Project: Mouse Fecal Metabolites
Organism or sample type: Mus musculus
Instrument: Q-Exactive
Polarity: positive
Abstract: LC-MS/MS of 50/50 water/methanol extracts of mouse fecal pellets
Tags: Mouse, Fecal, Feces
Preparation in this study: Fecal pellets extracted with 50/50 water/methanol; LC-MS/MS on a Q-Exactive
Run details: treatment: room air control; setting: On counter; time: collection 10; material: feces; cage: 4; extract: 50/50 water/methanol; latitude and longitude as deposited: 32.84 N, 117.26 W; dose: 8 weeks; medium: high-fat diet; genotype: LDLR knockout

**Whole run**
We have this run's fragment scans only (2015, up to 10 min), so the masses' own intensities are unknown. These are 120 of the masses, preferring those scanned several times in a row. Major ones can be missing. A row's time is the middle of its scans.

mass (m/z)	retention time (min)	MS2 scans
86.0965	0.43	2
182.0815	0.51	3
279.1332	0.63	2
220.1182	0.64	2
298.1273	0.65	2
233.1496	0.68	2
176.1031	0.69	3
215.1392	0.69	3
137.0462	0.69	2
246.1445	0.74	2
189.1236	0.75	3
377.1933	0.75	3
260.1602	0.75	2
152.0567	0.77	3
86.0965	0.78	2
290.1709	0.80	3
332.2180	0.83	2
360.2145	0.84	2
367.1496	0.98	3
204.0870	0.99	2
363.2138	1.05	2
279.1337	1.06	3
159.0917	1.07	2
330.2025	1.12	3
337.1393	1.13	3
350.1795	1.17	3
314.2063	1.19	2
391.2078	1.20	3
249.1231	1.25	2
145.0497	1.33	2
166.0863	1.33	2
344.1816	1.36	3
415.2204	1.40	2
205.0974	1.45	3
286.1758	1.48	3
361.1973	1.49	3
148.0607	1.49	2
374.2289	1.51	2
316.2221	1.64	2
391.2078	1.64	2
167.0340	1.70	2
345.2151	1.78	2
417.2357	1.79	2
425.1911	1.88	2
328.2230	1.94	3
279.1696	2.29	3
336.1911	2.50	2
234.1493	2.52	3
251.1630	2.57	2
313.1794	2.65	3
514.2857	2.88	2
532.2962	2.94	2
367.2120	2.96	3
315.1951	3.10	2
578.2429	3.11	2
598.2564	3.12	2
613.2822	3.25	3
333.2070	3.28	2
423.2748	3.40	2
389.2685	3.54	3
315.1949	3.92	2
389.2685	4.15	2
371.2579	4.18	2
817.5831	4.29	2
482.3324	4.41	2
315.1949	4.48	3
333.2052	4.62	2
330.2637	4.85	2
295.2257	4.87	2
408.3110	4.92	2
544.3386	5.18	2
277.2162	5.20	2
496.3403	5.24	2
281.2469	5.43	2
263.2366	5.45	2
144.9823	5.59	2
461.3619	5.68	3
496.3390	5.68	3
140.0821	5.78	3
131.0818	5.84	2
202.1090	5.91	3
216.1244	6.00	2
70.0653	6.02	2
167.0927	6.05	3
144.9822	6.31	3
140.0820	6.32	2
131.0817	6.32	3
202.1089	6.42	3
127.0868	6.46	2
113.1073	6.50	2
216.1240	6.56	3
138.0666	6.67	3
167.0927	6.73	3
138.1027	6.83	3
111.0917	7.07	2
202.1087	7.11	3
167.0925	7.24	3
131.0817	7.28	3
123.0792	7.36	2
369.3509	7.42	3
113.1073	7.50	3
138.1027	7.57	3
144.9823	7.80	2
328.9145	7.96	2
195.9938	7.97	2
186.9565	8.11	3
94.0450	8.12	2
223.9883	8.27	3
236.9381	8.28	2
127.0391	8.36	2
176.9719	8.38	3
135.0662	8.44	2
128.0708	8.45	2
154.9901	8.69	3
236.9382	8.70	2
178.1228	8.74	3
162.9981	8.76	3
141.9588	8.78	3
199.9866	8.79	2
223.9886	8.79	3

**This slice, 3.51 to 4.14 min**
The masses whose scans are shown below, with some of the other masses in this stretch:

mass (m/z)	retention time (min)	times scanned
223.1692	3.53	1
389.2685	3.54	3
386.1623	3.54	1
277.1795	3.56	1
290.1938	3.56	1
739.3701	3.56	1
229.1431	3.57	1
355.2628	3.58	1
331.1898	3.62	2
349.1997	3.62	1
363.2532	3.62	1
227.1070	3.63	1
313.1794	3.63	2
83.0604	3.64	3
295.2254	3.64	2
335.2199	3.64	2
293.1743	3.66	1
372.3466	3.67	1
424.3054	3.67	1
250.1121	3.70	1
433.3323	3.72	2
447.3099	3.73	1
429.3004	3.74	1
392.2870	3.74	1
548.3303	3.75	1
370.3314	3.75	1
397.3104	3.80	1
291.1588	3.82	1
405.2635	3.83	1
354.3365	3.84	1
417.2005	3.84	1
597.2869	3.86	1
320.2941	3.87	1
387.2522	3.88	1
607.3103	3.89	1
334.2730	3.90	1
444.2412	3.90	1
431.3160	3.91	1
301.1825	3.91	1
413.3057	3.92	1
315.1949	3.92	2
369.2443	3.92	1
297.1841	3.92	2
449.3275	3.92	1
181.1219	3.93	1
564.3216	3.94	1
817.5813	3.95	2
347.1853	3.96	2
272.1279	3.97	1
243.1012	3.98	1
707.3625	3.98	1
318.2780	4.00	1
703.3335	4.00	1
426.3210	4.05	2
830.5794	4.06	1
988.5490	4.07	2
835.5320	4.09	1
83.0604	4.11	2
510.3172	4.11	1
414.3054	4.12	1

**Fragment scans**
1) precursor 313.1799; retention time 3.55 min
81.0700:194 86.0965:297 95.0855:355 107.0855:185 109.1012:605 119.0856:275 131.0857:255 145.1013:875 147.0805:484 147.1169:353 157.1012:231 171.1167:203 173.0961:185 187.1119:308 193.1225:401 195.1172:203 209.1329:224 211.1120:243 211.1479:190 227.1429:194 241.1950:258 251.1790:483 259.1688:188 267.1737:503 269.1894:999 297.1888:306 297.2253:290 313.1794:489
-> Mass differences fit CO2 to 269.1894, CH2O2 to 267.1737. Low-mass fragments fit 171.1167 C13H15+, 157.1012 C12H13+, 147.1169 C11H15+, 145.1013 C11H13+, 131.0857 C10H11+, 119.0856 C9H11+, 109.1012 C8H13+, 107.0855 C8H11+, 95.0855 C7H11+, 86.0965 C5H12N+, 81.0700 C6H9+. Possible markers: 86.0965 (leucine or isoleucine immonium).

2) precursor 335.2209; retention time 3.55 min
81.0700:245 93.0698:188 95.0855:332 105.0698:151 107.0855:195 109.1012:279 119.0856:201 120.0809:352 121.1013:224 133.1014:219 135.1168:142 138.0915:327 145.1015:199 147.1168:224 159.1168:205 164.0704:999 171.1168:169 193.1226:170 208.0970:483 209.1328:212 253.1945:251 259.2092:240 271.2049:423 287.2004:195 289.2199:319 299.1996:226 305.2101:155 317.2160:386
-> Mass differences fit CH2O to 305.2101, 2 H2O to 299.1996, CH2O2 + H2O to 271.2049. Low-mass fragments fit 171.1168 C13H15+, 159.1168 C12H15+, 147.1168 C11H15+, 145.1015 C11H13+, 135.1168 C10H15+, 133.1014 C10H13+, 121.1013 C9H13+, 120.0809 C8H10N+, 119.0856 C9H11+, 109.1012 C8H13+, 107.0855 C8H11+, 105.0698 C8H9+, 95.0855 C7H11+, 93.0698 C7H9+, 81.0700 C6H9+. Possible markers: 120.0809 (phenylalanine immonium).

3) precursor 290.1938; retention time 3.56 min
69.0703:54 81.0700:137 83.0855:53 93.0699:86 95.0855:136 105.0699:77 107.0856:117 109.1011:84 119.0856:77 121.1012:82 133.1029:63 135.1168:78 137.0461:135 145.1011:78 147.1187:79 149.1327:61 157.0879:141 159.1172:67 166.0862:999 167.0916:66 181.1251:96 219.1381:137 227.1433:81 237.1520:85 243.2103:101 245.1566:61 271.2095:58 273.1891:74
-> C14H28NO5+; most likely C14H24O5 as [M+NH4]+. No structure assigned. Some main peaks are unassigned, so the spectrum may be mixed.

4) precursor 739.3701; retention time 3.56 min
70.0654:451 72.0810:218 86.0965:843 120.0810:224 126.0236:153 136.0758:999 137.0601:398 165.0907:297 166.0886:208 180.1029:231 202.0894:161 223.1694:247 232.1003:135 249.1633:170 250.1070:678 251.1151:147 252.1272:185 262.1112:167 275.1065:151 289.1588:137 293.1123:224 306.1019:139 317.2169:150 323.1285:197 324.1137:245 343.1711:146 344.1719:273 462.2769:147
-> Low-mass fragments fit 120.0810 C8H10N+, 86.0965 C5H12N+, 72.0810 C4H10N+, 70.0654 C4H8N+. Possible markers: 120.0810 (phenylalanine immonium), 86.0965 (leucine or isoleucine immonium), 70.0654 (proline immonium). Formula candidates: C43H55N4O3S2+ 0.16.

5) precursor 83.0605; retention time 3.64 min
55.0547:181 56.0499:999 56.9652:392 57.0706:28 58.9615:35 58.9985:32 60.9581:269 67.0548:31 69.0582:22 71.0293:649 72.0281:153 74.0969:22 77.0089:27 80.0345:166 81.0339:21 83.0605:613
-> The ion is C4H7N2+. This scan alone may not settle the call.

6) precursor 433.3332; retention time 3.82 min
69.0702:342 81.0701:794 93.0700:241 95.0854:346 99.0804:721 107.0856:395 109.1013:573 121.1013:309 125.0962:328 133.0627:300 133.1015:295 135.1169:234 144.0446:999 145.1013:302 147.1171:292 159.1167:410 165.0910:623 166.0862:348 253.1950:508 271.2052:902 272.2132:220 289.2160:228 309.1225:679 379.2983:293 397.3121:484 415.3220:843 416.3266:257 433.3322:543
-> Mass differences fit H2O to 415.3220, 2 H2O to 397.3121. Low-mass fragments fit 159.1167 C12H15+, 147.1171 C11H15+, 145.1013 C11H13+, 135.1169 C10H15+, 133.1015 C10H13+, 121.1013 C9H13+, 109.1013 C8H13+, 107.0856 C8H11+, 95.0854 C7H11+, 93.0700 C7H9+, 81.0701 C6H9+, 69.0702 C5H9+.

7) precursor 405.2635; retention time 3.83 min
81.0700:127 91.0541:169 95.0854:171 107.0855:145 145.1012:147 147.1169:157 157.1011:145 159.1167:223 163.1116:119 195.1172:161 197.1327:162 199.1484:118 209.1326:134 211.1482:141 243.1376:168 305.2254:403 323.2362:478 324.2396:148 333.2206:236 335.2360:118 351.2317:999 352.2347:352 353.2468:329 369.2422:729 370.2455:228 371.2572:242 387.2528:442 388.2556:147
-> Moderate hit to 3a-7,12-diketo-cholanic-acid, C12(C)CCC(O)CC1CC(=O)C1C2CC(=O)C2(C)C(C(C)CCC(=O)O)CCC12; C24H36O5 as [M+H]+. The formula is firmer than the structure. (Lipids and lipid-like molecules / Steroids and steroid derivatives).
Annotated peaks:
  95.0854 = C7H11+
  107.0855 = C8H11+
  145.1012 = C11H13+
  147.1169 = C11H15+
  157.1011 = C12H13+
  159.1167 = C12H15+
  163.1116 = C11H15O+
  195.1172 = C15H15+
  197.1327 = C15H17+
  199.1484 = C15H19+
  209.1326 = C16H17+
  211.1482 = C16H19+ loss of C8H18O5
  243.1376 = C16H19O2+ loss of C8H18O3
  305.2254 = C23H29+
  323.2362 = C23H31O+
  351.2317 = C24H31O2+ loss of 3 H2O
  369.2422 = C24H33O3+ loss of 2 H2O
  387.2528 = C24H35O4+ loss of H2O

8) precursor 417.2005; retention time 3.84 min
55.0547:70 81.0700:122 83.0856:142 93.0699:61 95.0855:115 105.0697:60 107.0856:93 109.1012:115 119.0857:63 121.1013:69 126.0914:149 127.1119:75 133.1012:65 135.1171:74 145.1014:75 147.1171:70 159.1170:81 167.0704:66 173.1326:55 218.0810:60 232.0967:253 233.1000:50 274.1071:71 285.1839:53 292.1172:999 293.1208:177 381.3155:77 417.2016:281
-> Low-mass fragments fit 173.1326 C13H17+, 159.1170 C12H15+, 147.1171 C11H15+, 145.1014 C11H13+, 135.1171 C10H15+, 133.1012 C10H13+, 121.1013 C9H13+, 119.0857 C9H11+, 109.1012 C8H13+, 107.0856 C8H11+, 105.0697 C8H9+, 95.0855 C7H11+, 93.0699 C7H9+, 83.0856 C6H11+, 81.0700 C6H9+, 55.0547 C4H7+.

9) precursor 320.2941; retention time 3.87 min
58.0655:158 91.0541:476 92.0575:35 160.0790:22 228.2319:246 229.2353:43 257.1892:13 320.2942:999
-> C21H38NO+; most likely C21H38NO as [M]+. No structure assigned. Class: Benzene and substituted derivatives.
Annotated peaks:
  58.0655 = C3H8N+
  91.0541 = C7H7+
  228.2319 = C14H30NO+ loss of C7H8
  320.2942 = precursor
Possible structures for C21H38NO [M]+ (probability):
  benzyl-(12-hydroxydodecyl)-dimethylazanium, C[N+](C)(CCCCCCCCCCCCO)Cc1ccccc1, p=0.49
  benzyl-(11-hydroxydodecyl)-dimethylazanium, CC(O)CCCCCCCCCC[N+](C)(C)Cc1ccccc1, p=0.08
  benzyl-(2-hydroxydodecyl)-dimethylazanium, CCCCCCCCCCC(O)C[N+](C)(C)Cc1ccccc1, p=0.05
  not listed, p=0.38

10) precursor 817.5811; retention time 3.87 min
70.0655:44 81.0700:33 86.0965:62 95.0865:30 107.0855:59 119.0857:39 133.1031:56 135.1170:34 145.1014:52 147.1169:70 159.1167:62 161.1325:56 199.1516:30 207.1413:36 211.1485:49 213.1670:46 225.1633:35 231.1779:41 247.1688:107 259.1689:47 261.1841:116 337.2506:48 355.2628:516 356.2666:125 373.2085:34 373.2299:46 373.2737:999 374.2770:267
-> The ion is C48H81O10+. Class: Steroids and steroid derivatives.
Annotated peaks:
  107.0855 = C8H11+
  145.1014 = C11H13+
  147.1169 = C11H15+
  159.1167 = C12H15+
  161.1325 = C12H17+
  211.1485 = C16H19+
  247.1688 = C16H23O2+
  259.1689 = C17H23O2+
  261.1841 = C17H25O2+
  337.2506 = C24H33O+
  355.2628 = C24H35O2+
  373.2737 = C24H37O3+

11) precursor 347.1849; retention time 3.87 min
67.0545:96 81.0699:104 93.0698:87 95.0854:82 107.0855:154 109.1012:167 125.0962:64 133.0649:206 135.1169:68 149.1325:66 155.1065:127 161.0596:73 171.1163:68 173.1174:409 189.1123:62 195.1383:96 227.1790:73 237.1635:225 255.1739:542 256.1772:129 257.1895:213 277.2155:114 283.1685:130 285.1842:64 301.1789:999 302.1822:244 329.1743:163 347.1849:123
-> C20H27O5+; most likely C20H26O5 as [M+H]+. No structure assigned.
Annotated peaks:
  67.0545 = C5H7+
  81.0699 = C6H9+
  93.0698 = C7H9+
  95.0854 = C7H11+
  107.0855 = C8H11+
  109.1012 = C8H13+
  125.0962 = C8H13O+
  133.0649 = C9H9O+
  135.1169 = C10H15+
  149.1325 = C11H17+ loss of C9H10O5
  155.1065 = C9H15O2+ loss of C11H12O3
  161.0596 = C10H9O2+ loss of C10H18O3
  171.1163 = C13H15+ loss of C7H12O5
  173.1174 = C9H17O3+ loss of C11H10O2
  189.1123 = C9H17O4+ loss of C11H10O
  195.1383 = C12H19O2+ loss of C8H8O3
  227.1790 = C17H23+ loss of C3H4O5
  237.1635 = C18H21+ loss of C2H6O5
  255.1739 = C18H23O+ loss of C2H4O4
  257.1895 = C18H25O+ loss of C2H2O4
  283.1685 = C19H23O2+ loss of CH2O2 + H2O
  285.1842 = C19H25O2+ loss of CH2O3
  301.1789 = C19H25O3+ loss of CH2O2
  329.1743 = C20H25O4+ loss of H2O
  347.1849 = precursor

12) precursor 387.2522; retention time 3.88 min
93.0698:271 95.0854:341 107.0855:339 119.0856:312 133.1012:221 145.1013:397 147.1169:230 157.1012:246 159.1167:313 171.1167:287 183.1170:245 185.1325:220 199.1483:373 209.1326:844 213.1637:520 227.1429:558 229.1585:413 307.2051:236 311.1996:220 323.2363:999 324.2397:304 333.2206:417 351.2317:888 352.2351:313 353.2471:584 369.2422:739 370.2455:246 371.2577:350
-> Appears at about the same time as scan 7, and together they fit one molecule, C24H36O5, as [M+H]+ there and [M+H-H2O]+ here. That would make the ion C24H35O4+.
Annotated peaks:
  95.0854 = C7H11+
  107.0855 = C8H11+
  119.0856 = C9H11+
  133.1012 = C10H13+
  145.1013 = C11H13+
  147.1169 = C11H15+
  157.1012 = C12H13+
  159.1167 = C12H15+
  171.1167 = C13H15+
  183.1170 = C14H15+
  185.1325 = C14H17+
  199.1483 = C15H19+ loss of C9H16O4
  209.1326 = C16H17+ loss of C8H18O4
  213.1637 = C16H21+ loss of C8H14O4
  227.1429 = C16H19O+ loss of C8H16O3
  229.1585 = C16H21O+ loss of C8H14O3
  323.2363 = C23H31O+ loss of CH2O2 + H2O
  333.2206 = C24H29O+ loss of 3 H2O
  351.2317 = C24H31O2+ loss of 2 H2O
  369.2422 = C24H33O3+ loss of H2O

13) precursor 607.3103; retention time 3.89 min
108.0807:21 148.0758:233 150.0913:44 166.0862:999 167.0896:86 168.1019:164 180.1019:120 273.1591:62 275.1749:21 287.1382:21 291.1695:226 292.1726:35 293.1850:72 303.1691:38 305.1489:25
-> The ion is C33H43N4O7+. Class: Tetrapyrroles and derivatives.
Annotated peaks:
  148.0758 = C9H10NO+
  150.0913 = C9H12NO+
  166.0862 = C9H12NO2+
  168.1019 = C9H14NO2+
  180.1019 = C10H14NO2+
  273.1591 = C16H21N2O2+
  291.1695 = C16H23N2O3+
  293.1850 = C16H25N2O3+

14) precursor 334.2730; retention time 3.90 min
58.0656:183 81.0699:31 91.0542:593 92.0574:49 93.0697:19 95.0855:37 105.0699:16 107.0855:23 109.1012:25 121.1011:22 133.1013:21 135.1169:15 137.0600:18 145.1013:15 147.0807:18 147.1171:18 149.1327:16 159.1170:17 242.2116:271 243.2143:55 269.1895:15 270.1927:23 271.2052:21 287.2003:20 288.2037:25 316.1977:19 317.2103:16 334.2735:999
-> C21H36NO2+; most likely C21H36NO2 as [M]+. No structure assigned. Class: Benzene and substituted derivatives.
Annotated peaks:
  58.0656 = C3H8N+
  81.0699 = C6H9+
  91.0542 = C7H7+
  95.0855 = C7H11+
  109.1012 = C8H13+
  242.2116 = C14H28NO2+ loss of C7H8
  334.2735 = precursor
Possible structures for C21H36NO2 [M]+ (probability):
  C[N+](C)(CCCCCCCCCCCC(=O)O)Cc1ccccc1 (in silico), p=0.22
  not listed, p=0.78

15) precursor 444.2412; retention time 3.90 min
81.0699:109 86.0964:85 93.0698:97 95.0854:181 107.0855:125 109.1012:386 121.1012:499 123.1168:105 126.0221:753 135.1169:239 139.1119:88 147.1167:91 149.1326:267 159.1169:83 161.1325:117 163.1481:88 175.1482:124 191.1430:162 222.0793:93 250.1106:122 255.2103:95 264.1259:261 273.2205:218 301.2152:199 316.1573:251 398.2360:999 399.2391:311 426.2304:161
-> C22H38NO6S+; most likely C22H37NO6S as [M+H]+. No structure assigned. Class: Prenol lipids.
Annotated peaks:
  81.0699 = C6H9+
  86.0964 = C5H12N+
  93.0698 = C7H9+
  95.0854 = C7H11+
  107.0855 = C8H11+
  109.1012 = C8H13+
  121.1012 = C9H13+
  123.1168 = C9H15+
  126.0221 = C2H8NO3S+
  135.1169 = C10H15+
  139.1119 = C9H15O+
  147.1167 = C11H15+
  149.1326 = C11H17+
  159.1169 = C12H15+
  161.1325 = C12H17+
  163.1481 = C12H19+
  175.1482 = C13H19+
  191.1430 = C13H19O+
  222.0793 = C8H16NO4S+
  250.1106 = C10H20NO4S+ loss of C12H18O2
  255.2103 = C19H27+
  264.1259 = C11H22NO4S+ loss of C11H16O2
  273.2205 = C19H29O+ loss of C3H9NO5S
  301.2152 = C20H29O2+
  316.1573 = C15H26NO4S+ loss of C7H12O2
  398.2360 = C21H36NO4S+ loss of CH2O2
  426.2304 = C22H36NO5S+ loss of H2O

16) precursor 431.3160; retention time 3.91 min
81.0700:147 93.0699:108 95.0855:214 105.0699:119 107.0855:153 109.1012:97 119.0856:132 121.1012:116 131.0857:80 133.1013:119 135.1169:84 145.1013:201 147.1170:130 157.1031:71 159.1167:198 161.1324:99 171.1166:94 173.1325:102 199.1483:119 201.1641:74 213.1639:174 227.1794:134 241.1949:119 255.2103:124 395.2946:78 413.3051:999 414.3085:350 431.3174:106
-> The ion is C27H43O4+.
Annotated peaks:
  81.0700 = C6H9+
  93.0699 = C7H9+
  95.0855 = C7H11+
  105.0699 = C8H9+
  107.0855 = C8H11+
  109.1012 = C8H13+
  119.0856 = C9H11+
  121.1012 = C9H13+
  131.0857 = C10H11+
  133.1013 = C10H13+
  135.1169 = C10H15+
  145.1013 = C11H13+
  147.1170 = C11H15+
  159.1167 = C12H15+
  161.1324 = C12H17+
  171.1166 = C13H15+
  173.1325 = C13H17+
  199.1483 = C15H19+
  201.1641 = C15H21+
  213.1639 = C16H21+
  227.1794 = C17H23+
  241.1949 = C18H25+ loss of C9H18O4
  255.2103 = C19H27+ loss of C8H16O4
  395.2946 = C27H39O2+ loss of 2 H2O
  413.3051 = C27H41O3+ loss of H2O
  431.3174 = precursor

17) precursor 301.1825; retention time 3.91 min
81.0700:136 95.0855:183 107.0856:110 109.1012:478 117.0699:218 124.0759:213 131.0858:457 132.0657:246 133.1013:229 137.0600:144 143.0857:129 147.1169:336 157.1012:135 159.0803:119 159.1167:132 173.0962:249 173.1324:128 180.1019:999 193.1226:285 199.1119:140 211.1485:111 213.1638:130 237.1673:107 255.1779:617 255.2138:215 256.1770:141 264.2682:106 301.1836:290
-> Mass differences fit CH2O2 to 255.1779, CH2O2 + H2O to 237.1673. Low-mass fragments fit 109.1012 C8H13+, 107.0856 C8H11+, 95.0855 C7H11+, 81.0700 C6H9+.

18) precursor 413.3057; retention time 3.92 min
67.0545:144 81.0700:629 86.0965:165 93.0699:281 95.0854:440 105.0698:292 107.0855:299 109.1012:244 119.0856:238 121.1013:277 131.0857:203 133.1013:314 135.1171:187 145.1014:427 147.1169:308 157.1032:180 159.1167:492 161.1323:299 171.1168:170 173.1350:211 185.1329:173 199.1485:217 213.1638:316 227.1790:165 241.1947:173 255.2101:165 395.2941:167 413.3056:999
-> The ion is best explained as C27H41O3+.
Annotated peaks:
  67.0545 = C5H7+
  81.0700 = C6H9+
  93.0699 = C7H9+
  95.0854 = C7H11+
  105.0698 = C8H9+
  107.0855 = C8H11+
  109.1012 = C8H13+
  119.0856 = C9H11+
  121.1013 = C9H13+
  131.0857 = C10H11+
  133.1013 = C10H13+
  135.1171 = C10H15+
  145.1014 = C11H13+
  147.1169 = C11H15+
  159.1167 = C12H15+
  161.1323 = C12H17+
  171.1168 = C13H15+
  185.1329 = C14H17+
  199.1485 = C15H19+
  213.1638 = C16H21+
  227.1790 = C17H23+ loss of C10H18O3
  241.1947 = C18H25+ loss of C9H16O3
  255.2101 = C19H27+ loss of C8H14O3
  395.2941 = C27H39O2+ loss of H2O
  413.3056 = precursor

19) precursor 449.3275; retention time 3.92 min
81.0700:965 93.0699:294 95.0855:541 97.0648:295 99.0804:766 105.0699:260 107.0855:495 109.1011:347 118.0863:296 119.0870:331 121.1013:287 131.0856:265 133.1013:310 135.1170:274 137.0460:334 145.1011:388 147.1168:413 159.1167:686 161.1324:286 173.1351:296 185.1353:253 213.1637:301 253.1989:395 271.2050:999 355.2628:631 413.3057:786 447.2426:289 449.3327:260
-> The ion is C27H45O5+. Class: Steroids and steroid derivatives.
Annotated peaks:
  81.0700 = C6H9+
  93.0699 = C7H9+
  95.0855 = C7H11+
  97.0648 = C6H9O+
  99.0804 = C6H11O+
  105.0699 = C8H9+
  107.0855 = C8H11+
  109.1011 = C8H13+
  121.1013 = C9H13+
  131.0856 = C10H11+
  133.1013 = C10H13+
  135.1170 = C10H15+
  145.1011 = C11H13+
  147.1168 = C11H15+
  159.1167 = C12H15+
  161.1324 = C12H17+
  213.1637 = C16H21+
  271.2050 = C19H27O+ loss of C8H18O4
  355.2628 = C24H35O2+
  413.3057 = C27H41O3+ loss of 2 H2O
Possible structures for C27H44O5 [M+H]+ (probability):
  CC1CCC2(OC1)OC1CC3C4CC(O)C5CC(O)CCC5(C)C4CCC3(C)C1C2(C)O, p=0.14
  not listed, p=0.86

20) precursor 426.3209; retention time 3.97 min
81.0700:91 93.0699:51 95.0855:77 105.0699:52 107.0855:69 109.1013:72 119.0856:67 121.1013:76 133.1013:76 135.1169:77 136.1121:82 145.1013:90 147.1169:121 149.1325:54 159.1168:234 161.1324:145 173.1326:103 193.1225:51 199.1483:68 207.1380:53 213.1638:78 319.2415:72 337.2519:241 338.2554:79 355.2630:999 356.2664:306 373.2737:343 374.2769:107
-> [M+NH4]+ of C24H40O5: cholic acid, CC(CCC(=O)O)C1CCC2C3C(O)CC4CC(O)CCC4(C)C3CC(O)C12C, or an isomer much like it. Class: Steroids and steroid derivatives.
Annotated peaks:
  81.0700 = C6H9+
  93.0699 = C7H9+
  95.0855 = C7H11+
  105.0699 = C8H9+
  107.0855 = C8H11+
  109.1013 = C8H13+
  119.0856 = C9H11+
  121.1013 = C9H13+
  133.1013 = C10H13+
  135.1169 = C10H15+
  145.1013 = C11H13+
  147.1169 = C11H15+
  149.1325 = C11H17+
  159.1168 = C12H15+
  161.1324 = C12H17+
  173.1326 = C13H17+
  193.1225 = C12H17O2+
  199.1483 = C15H19+
  207.1380 = C13H19O2+
  213.1638 = C16H21+
  337.2519 = C24H33O+
  355.2630 = C24H35O2+
  373.2737 = C24H37O3+ loss of 2 H2O + NH3
Possible structures for C24H40O5 [M+NH4]+ (probability):
  cholic acid, CC(CCC(=O)O)C1CCC2C3C(O)CC4CC(O)CCC4(C)C3CC(O)C12C, p=0.45
  Muricholic acid, CC(CCC(=O)O)C1CCC2C3C(O)C(O)C4CC(O)CCC4(C)C3CCC12C, p=0.10
  CC(CCC(=O)O)C1C(O)CC2C3C(O)CC4CCCCC4(C)C3CC(O)C21C, p=0.07
  CC(CCC(=O)O)C1CC(O)C2C3CCC4CC(O)CCC4(C)C3C(O)CC12C, p=0.05
  1,3,12-Trihydroxycholan-24-oic acid, CC(CCC(=O)O)C1CCC2C3CCC4CC(O)CC(O)C4(C)C3CC(O)C12C, p=0.04
  not listed, p=0.29

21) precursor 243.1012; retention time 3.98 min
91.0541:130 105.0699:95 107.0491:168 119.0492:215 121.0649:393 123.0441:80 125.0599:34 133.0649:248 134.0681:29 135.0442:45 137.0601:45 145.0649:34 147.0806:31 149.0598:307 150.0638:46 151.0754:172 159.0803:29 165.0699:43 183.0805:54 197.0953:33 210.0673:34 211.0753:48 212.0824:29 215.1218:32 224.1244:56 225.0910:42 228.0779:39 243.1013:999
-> The ion is C15H15O3+. Class: Stilbenes.
Annotated peaks:
  91.0541 = C7H7+ loss of C8H8O3
  105.0699 = C8H9+ loss of C7H6O3
  107.0491 = C7H7O+ loss of C8H8O2
  119.0492 = C8H7O+ loss of C7H8O2
  121.0649 = C8H9O+ loss of C7H6O2
  123.0441 = C7H7O2+ loss of C8H8O
  125.0599 = C7H9O2+ loss of C8H6O
  133.0649 = C9H9O+ loss of C6H6O2
  135.0442 = C8H7O2+ loss of C7H8O
  137.0601 = C8H9O2+ loss of C7H6O
  145.0649 = C10H9O+ loss of C5H6O2
  147.0806 = C10H11O+ loss of C5H4O2
  149.0598 = C9H9O2+ loss of C6H6O
  151.0754 = C9H11O2+ loss of C6H4O
  159.0803 = C11H11O+ loss of C4H4O2
  165.0699 = C13H9+ loss of C2H6O3
  183.0805 = C13H11O+ loss of C2H4O2
  197.0953 = C14H13O+ loss of CH2O2
  211.0753 = C14H11O2+ loss of CH4O
  225.0910 = C15H13O2+ loss of H2O
  243.1013 = precursor

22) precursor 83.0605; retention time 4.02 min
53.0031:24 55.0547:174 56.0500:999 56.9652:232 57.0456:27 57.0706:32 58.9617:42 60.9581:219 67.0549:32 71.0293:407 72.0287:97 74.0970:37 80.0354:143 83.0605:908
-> The ion is C4H7N2+. This scan alone may not settle the call.

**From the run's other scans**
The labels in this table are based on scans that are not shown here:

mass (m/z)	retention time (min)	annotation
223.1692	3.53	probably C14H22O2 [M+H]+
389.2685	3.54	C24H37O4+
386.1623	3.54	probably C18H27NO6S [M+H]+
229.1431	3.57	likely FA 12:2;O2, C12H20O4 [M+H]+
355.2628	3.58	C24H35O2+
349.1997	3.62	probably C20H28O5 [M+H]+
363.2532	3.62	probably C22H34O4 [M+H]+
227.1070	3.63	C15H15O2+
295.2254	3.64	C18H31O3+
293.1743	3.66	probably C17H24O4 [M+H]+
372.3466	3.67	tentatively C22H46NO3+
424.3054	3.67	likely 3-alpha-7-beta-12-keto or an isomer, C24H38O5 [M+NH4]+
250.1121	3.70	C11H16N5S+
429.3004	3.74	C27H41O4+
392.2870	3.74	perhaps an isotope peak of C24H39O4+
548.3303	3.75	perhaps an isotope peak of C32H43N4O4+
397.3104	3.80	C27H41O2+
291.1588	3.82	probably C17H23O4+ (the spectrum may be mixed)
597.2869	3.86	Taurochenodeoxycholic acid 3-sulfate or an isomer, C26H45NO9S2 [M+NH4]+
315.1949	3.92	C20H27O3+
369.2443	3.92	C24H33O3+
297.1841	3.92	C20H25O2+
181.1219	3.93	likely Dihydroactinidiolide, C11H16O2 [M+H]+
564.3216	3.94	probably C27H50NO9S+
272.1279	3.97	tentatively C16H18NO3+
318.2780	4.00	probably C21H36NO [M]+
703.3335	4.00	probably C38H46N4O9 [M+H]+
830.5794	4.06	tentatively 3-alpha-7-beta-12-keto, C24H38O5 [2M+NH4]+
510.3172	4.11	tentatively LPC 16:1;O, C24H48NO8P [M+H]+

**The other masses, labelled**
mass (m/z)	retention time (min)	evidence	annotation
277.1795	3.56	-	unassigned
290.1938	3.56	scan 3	probably C14H24O5 [M+NH4]+ (the spectrum may be mixed)
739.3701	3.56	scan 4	unassigned
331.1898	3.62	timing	probably [M+H-H2O]+ of the molecule that gives 349.1997 (C20H28O5)
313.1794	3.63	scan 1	unassigned
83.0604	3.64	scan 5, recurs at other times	probably C4H7N2+ (perhaps background, or a peak's tail)
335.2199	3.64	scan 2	unassigned
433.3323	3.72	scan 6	unassigned
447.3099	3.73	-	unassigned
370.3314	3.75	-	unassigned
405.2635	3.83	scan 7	tentatively 3a-7,12-diketo-cholanic-acid or an isomer, C24H36O5 [M+H]+
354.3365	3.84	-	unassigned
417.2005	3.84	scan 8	unassigned
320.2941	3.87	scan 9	probably C21H38NO [M]+
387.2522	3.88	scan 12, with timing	probably [M+H-H2O]+ of the molecule that gives 405.2635 (tentatively 3a-7,12-diketo-cholanic-acid or an isomer)
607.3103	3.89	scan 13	C33H43N4O7+
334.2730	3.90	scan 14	probably C21H36NO2 [M]+
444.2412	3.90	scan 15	probably C22H37NO6S [M+H]+
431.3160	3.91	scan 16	C27H43O4+
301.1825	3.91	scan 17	unassigned
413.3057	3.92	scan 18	C27H41O3+
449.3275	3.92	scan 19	C27H45O5+
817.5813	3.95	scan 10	C48H81O10+
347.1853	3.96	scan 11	probably C20H26O5 [M+H]+
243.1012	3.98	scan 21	C15H15O3+
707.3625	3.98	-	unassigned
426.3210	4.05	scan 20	cholic acid or an isomer, C24H40O5 [M+NH4]+
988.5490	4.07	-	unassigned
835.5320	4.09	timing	probably [2M+Na]+ of the molecule that gives 830.5794 (tentatively 3-alpha-7-beta-12-keto)
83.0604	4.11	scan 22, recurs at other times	probably C4H7N2+ (perhaps background, or a peak's tail)
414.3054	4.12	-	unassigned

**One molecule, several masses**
- At 3.62 min, 2 masses probably come from one molecule, C20H28O5: 349.1997 [M+H]+ and 331.1898 [M+H-H2O]+.
- At 3.83 min, 2 masses probably come from one molecule, tentatively 3a-7,12-diketo-cholanic-acid or an isomer (C24H36O5): 405.2635 [M+H]+ and 387.2522 [M+H-H2O]+.
- At 4.06 min, 2 masses probably come from one molecule, tentatively 3-alpha-7-beta-12-keto (C24H38O5): 830.5794 [2M+NH4]+ and 835.5320 [2M+Na]+.